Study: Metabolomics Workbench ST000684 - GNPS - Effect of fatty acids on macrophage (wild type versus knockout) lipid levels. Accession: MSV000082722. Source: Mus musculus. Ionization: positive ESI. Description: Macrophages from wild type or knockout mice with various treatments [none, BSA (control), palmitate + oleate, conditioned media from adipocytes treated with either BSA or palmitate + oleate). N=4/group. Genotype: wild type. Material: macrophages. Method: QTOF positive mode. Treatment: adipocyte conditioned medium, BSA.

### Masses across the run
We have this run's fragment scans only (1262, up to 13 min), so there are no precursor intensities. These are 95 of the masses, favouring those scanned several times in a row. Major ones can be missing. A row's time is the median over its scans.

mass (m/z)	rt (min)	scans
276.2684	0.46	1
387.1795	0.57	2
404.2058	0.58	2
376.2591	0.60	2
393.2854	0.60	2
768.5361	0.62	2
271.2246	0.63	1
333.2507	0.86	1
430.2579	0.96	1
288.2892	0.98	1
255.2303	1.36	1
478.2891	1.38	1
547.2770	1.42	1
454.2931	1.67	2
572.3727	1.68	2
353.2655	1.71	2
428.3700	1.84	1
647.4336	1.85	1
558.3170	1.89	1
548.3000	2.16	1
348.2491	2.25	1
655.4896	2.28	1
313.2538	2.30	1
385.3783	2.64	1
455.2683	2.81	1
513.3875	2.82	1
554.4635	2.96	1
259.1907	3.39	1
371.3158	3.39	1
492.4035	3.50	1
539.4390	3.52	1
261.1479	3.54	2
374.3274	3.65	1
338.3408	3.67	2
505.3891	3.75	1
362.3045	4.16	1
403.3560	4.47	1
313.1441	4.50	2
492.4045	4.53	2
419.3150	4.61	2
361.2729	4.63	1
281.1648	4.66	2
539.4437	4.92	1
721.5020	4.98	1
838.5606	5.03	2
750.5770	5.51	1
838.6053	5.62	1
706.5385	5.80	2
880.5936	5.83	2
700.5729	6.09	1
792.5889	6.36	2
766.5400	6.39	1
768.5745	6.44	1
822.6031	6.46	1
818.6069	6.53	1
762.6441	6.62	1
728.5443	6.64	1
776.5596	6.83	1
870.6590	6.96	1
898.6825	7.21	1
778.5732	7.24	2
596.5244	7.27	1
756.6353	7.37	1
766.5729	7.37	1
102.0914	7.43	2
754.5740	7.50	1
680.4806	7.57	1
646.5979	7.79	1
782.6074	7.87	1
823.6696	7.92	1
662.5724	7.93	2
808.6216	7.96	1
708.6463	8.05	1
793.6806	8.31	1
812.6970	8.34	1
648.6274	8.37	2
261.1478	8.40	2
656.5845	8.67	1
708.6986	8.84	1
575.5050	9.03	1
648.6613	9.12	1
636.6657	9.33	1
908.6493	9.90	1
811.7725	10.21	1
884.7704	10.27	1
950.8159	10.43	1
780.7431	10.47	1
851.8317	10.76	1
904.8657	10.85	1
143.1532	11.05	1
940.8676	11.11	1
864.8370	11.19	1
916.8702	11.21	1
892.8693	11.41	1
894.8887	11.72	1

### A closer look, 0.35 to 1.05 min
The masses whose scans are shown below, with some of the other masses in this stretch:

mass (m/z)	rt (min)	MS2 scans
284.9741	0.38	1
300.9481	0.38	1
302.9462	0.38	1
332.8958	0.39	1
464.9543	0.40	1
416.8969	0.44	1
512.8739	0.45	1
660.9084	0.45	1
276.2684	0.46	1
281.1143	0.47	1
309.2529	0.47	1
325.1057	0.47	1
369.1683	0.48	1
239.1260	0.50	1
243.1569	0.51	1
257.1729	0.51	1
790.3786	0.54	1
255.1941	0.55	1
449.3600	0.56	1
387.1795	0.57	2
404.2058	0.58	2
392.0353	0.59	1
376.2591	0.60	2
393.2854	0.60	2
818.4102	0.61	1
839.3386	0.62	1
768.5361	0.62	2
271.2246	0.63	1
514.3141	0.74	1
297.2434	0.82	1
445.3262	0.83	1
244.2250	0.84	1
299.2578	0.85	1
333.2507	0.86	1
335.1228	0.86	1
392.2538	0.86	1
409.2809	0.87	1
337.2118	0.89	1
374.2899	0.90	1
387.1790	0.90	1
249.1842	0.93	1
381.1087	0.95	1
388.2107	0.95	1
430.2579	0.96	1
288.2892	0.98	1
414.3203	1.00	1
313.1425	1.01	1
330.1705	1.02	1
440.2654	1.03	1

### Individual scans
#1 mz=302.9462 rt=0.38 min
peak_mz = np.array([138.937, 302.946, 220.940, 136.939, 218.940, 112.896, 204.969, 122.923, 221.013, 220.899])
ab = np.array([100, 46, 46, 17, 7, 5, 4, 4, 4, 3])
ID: Likely inorganic or metal-containing ion.

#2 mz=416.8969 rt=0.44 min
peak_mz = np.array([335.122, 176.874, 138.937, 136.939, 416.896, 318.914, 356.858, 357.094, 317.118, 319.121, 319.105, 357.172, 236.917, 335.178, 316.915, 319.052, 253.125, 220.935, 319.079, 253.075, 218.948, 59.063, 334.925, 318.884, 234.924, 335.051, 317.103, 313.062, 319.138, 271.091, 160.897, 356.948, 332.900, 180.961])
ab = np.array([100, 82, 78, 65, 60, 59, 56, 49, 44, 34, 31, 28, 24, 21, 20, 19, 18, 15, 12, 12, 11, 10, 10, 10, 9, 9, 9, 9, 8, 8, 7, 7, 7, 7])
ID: Likely inorganic or metal-containing ion. A better scan would help confirm this.

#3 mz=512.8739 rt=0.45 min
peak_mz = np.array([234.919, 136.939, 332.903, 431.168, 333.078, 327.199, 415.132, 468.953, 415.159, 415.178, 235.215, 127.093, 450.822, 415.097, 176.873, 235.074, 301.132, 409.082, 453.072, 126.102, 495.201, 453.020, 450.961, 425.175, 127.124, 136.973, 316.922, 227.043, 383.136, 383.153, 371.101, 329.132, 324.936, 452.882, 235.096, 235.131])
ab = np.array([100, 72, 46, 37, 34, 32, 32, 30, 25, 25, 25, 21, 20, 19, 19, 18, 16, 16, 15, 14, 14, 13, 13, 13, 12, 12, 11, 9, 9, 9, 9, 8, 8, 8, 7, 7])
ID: Likely inorganic or metal-containing ion. A better scan would help confirm this.

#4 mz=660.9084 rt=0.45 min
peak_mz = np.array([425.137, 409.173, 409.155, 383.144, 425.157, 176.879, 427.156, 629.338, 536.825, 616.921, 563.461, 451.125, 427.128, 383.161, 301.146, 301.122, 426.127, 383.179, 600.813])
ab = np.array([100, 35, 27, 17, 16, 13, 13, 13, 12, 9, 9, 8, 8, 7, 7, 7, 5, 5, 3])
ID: Likely inorganic or metal-containing ion. A better scan would help confirm this.

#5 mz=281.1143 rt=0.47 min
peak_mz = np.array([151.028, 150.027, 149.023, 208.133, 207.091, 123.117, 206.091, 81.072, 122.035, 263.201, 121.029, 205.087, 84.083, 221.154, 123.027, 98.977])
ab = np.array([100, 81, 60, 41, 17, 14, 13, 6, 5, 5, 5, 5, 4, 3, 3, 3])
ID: Ranked ion formulas (unconfirmed): C13H17N2O5+, score 0.11. By mass alone: 123.117 C9H15+.

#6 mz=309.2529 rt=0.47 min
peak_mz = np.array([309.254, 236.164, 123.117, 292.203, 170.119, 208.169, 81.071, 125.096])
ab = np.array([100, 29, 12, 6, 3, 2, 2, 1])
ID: C18H33N2O2+; most likely C18H32N2O2 as [M+H]+. No structure assigned.
Annotated peaks:
- m/z 309.254 C18H33N2O2+ precursor
- m/z 236.164 C14H22NO2+ (loss of C4H11N)
- m/z 208.169 C13H22NO+
- m/z 125.096 C8H13O+
- m/z 123.117 C9H15+

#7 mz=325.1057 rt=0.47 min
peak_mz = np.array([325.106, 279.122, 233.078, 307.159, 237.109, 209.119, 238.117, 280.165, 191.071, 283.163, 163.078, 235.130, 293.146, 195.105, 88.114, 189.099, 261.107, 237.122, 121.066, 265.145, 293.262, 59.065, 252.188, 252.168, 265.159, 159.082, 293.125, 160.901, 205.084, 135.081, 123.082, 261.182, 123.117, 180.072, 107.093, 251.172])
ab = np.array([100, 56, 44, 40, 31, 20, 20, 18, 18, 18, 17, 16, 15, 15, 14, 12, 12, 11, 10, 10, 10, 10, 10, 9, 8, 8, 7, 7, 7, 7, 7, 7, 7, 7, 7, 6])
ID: By mass alone: 135.081 C9H11O+, 123.117 C9H15+, 121.066 C8H9O+.

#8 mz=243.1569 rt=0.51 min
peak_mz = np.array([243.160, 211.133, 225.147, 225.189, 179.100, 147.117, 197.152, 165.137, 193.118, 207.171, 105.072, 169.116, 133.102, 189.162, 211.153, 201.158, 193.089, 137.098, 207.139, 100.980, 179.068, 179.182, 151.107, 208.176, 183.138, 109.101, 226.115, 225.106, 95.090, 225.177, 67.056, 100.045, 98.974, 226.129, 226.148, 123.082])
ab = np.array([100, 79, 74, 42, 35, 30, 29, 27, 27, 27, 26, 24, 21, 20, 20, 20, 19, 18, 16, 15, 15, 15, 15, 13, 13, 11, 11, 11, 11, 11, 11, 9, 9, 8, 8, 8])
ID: Precursor loses NH3 to 226.129, H2O to 225.147. By mass alone: 109.101 C8H13+.

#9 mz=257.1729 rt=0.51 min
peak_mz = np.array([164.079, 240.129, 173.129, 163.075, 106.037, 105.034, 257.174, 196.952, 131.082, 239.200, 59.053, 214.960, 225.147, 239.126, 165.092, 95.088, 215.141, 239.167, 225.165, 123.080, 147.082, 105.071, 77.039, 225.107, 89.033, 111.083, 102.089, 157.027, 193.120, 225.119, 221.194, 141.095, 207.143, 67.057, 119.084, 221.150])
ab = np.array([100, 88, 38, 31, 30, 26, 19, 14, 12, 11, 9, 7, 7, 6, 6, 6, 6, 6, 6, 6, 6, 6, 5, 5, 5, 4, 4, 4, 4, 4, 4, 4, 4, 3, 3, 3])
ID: No confident match or formula.

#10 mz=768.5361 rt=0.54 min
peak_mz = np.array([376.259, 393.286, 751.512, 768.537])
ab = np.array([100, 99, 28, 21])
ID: [2M+NH4]+ of C21H33N3O3; best candidate, uncertain: CC(C)(C)C(=O)Nc1cc(NC(=O)C(C)(C)C)cc(NC(=O)C(C)(C)C)c1. Another ion of the same compound would help confirm this.
Annotated peaks:
- m/z 768.537 C42H70N7O6+ precursor
- m/z 751.512 C42H67N6O6+ (loss of NH3)
- m/z 393.286 C21H37N4O3+
- m/z 376.259 C21H34N3O3+

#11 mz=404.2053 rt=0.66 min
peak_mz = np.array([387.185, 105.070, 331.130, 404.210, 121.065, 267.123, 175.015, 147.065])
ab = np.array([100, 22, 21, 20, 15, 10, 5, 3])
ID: By mass alone: 121.065 C8H9O+, 105.070 C8H9+.

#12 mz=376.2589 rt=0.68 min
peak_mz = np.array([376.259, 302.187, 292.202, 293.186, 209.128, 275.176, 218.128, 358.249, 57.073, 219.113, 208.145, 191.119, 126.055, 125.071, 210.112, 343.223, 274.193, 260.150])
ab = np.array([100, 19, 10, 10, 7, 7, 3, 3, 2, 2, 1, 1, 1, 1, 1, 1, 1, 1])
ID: Appears at about the same time as scan 10, and together they fit one molecule, C21H33N3O3, as [2M+NH4]+ there and [M+H]+ here. So this ion is probably C21H34N3O3+.
Annotated peaks:
- m/z 376.259 C21H34N3O3+ precursor
- m/z 358.249 C21H32N3O2+ (loss of H2O)
- m/z 302.187 C17H24N3O2+ (loss of C4H10O)
- m/z 293.186 C16H25N2O3+ (loss of C5H9N)
- m/z 292.202 C16H26N3O2+ (loss of C5H8O)
- m/z 275.176 C16H23N2O2+
- m/z 219.113 C12H15N2O2+
- m/z 218.128 C12H16N3O+
- m/z 210.112 C11H16NO3+
- m/z 209.128 C11H17N2O2+
- m/z 208.145 C11H18N3O+
- m/z 191.119 C11H15N2O+
- m/z 126.055 C6H8NO2+
- m/z 125.071 C6H9N2O+

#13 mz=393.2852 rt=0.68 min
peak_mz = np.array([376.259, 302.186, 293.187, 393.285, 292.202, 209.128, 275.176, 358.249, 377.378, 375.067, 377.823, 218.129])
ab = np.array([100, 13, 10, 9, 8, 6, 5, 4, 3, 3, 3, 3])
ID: Elutes with scan 10, and the two masses fit one molecule, C21H33N3O3, as [2M+NH4]+ there and [M+NH4]+ here. So this ion is probably C21H37N4O3+.
Annotated peaks:
- m/z 393.285 C21H37N4O3+ precursor
- m/z 376.259 C21H34N3O3+ (loss of NH3)
- m/z 358.249 C21H32N3O2+ (loss of H2O + NH3)
- m/z 302.186 C19H26O3+•
- m/z 293.187 C16H25N2O3+
- m/z 292.202 C16H26N3O2+
- m/z 275.176 C16H23N2O2+
- m/z 209.128 C11H17N2O2+

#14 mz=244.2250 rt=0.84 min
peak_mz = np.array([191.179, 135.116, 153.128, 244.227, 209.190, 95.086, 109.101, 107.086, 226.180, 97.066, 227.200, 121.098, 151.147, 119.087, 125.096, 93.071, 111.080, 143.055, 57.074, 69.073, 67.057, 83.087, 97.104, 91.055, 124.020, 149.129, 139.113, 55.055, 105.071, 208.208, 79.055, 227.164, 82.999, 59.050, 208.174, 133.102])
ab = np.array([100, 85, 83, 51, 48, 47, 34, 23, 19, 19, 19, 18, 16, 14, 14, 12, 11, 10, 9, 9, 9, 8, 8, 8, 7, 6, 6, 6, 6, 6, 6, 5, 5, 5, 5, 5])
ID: The ion is C14H30NO2+.
Annotated peaks:
- m/z 244.227 C14H30NO2+ precursor
- m/z 227.200 C14H27O2+ (loss of NH3)
- m/z 209.190 C14H25O+ (loss of H2O + NH3)
- m/z 191.179 C14H23+ (loss of 2 H2O + NH3)
- m/z 133.102 C10H13+
- m/z 125.096 C8H13O+
- m/z 111.080 C7H11O+
- m/z 109.101 C8H13+
- m/z 107.086 C8H11+
- m/z 97.066 C6H9O+
- m/z 95.086 C7H11+
- m/z 93.071 C7H9+
- m/z 91.055 C7H7+
- m/z 79.055 C6H7+

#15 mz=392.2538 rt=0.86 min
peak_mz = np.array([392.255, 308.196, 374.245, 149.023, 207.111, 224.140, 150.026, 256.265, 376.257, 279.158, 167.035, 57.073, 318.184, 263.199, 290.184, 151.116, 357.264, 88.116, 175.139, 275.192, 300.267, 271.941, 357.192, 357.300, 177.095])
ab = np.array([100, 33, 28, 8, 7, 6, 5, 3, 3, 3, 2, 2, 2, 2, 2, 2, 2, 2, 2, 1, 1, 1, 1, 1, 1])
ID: C21H34N3O4+; most likely C21H33N3O4 as [M+H]+. No structure assigned. Class: Benzene and substituted derivatives.
Possible structures for C21H33N3O4 [M+H]+ (probability):
- CC(C)(C)C(=O)Nc1cc(NC(=O)C(C)(C)C)c(O)c(NC(=O)C(C)(C)C)c1 (in silico) 0.12
- none of these 0.88
Annotated peaks:
- m/z 392.255 C21H34N3O4+ precursor
- m/z 374.245 C21H32N3O3+ (loss of H2O)
- m/z 308.196 C16H26N3O3+ (loss of C5H8O)
- m/z 279.158 C16H23O4+
- m/z 263.199 C17H27O2+
- m/z 224.140 C11H18N3O2+
- m/z 149.023 C8H5O3+

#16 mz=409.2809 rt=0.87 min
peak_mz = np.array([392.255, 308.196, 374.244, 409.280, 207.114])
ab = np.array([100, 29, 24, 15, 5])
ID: Appears at about the same time as scan 15, and together they fit one molecule, C21H33N3O4, as [M+H]+ there and [M+NH4]+ here. That would make the ion C21H37N4O4+.
Annotated peaks:
- m/z 409.280 C21H37N4O4+ precursor
- m/z 392.255 C21H34N3O4+ (loss of NH3)
- m/z 374.244 C21H32N3O3+ (loss of H2O + NH3)
- m/z 308.196 C16H26N3O3+
- m/z 207.114 C11H15N2O2+

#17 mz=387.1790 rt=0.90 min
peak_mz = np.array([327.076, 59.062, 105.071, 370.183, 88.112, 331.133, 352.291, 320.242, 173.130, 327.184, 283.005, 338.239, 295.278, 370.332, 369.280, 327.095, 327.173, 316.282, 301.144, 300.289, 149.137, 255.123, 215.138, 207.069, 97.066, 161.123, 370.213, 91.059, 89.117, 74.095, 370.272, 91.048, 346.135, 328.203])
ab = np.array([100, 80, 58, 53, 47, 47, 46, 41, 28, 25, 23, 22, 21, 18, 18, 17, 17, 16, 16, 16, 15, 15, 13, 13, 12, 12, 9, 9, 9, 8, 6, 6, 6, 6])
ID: By mass alone: 88.112 C5H14N+, 74.095 C4H12N+.

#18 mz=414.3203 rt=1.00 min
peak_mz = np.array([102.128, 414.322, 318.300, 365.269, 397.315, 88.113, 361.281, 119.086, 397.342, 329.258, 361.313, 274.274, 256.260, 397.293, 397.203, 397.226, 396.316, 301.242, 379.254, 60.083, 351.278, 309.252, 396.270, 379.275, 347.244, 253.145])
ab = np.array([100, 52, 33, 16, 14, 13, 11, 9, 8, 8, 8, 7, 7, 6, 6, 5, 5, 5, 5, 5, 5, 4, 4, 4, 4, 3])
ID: Ranked ion formulas (unconfirmed): C23H44NO5+, score 0.73. Assuming C23H44NO5+: assigned product ions: 397.293 C23H41O5+, 365.269 C22H37O4+, 318.300 C18H40NO3+, 274.274 C16H36NO2+, 119.086 C9H11+, 102.128 C6H16N+, 88.113 C5H14N+.

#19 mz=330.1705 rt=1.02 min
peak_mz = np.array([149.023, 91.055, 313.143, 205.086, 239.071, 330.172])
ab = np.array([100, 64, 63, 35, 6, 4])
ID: Benzyl butyl phthalate, CCCCOC(=O)c1ccccc1C(=O)OCc1ccccc1 or a close isomer (C19H20O4, [M+NH4]+). Class: Benzene and substituted derivatives.
Annotated peaks:
- m/z 330.172 C19H24NO4+ precursor
- m/z 313.143 C19H21O4+ (loss of NH3)
- m/z 205.086 C12H13O3+
- m/z 149.023 C8H5O3+
- m/z 91.055 C7H7+

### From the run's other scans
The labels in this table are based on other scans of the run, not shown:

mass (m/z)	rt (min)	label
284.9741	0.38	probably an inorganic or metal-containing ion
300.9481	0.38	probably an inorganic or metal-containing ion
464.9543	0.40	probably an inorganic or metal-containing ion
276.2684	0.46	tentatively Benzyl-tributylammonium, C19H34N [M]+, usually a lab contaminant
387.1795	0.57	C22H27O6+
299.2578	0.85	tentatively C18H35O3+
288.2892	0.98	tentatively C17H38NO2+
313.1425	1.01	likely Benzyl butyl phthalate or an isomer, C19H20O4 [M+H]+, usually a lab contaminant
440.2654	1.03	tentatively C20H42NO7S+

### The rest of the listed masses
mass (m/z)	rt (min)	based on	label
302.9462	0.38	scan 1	probably an inorganic or metal-containing ion
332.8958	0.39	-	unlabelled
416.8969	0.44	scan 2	probably an inorganic or metal-containing ion
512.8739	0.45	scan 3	probably an inorganic or metal-containing ion
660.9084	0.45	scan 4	probably an inorganic or metal-containing ion
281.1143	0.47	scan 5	unlabelled
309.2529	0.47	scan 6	probably C18H32N2O2 [M+H]+
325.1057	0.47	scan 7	unlabelled
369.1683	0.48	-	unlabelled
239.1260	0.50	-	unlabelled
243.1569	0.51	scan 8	unlabelled
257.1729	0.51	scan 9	unlabelled
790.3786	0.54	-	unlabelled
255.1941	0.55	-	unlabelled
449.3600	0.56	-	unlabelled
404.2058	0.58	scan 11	unlabelled
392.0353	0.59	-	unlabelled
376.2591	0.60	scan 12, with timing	probably [M+H]+ of the molecule that gives 768.5361 (C21H33N3O3), usually a lab contaminant
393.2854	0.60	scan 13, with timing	probably [M+NH4]+ of the molecule that gives 768.5361 (C21H33N3O3), usually a lab contaminant
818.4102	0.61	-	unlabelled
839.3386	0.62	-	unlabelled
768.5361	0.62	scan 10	tentatively CC(C)(C)C(=O)Nc1cc(NC(=O)C(C)(C)C)cc(NC(=O)C(C)(C)C)c1, C21H33N3O3 [2M+NH4]+, usually a lab contaminant
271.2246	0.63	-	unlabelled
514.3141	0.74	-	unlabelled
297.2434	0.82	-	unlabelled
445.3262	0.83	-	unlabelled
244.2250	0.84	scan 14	C14H30NO2+
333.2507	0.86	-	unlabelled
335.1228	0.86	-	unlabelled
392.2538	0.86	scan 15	probably C21H33N3O4 [M+H]+
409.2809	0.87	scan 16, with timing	probably [M+NH4]+ of the molecule that gives 392.2538 (C21H33N3O4)
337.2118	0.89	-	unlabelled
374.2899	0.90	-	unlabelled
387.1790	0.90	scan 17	unlabelled
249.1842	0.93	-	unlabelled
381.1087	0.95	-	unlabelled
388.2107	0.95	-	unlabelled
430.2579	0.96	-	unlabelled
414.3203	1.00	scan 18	unlabelled
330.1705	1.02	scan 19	Benzyl butyl phthalate or an isomer, C19H20O4 [M+NH4]+, usually a lab contaminant

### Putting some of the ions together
- At 0.62 min, 3 masses probably come from one molecule, tentatively CC(C)(C)C(=O)Nc1cc(NC(=O)C(C)(C)C)cc(NC(=O)C(C)(C)C)c1 (C21H33N3O3), usually a lab contaminant: 768.5361 [2M+NH4]+, 376.2591 [M+H]+ and 393.2854 [M+NH4]+.
- At 0.86 min, 2 masses probably come from one molecule, C21H33N3O4: 392.2538 [M+H]+ and 409.2809 [M+NH4]+.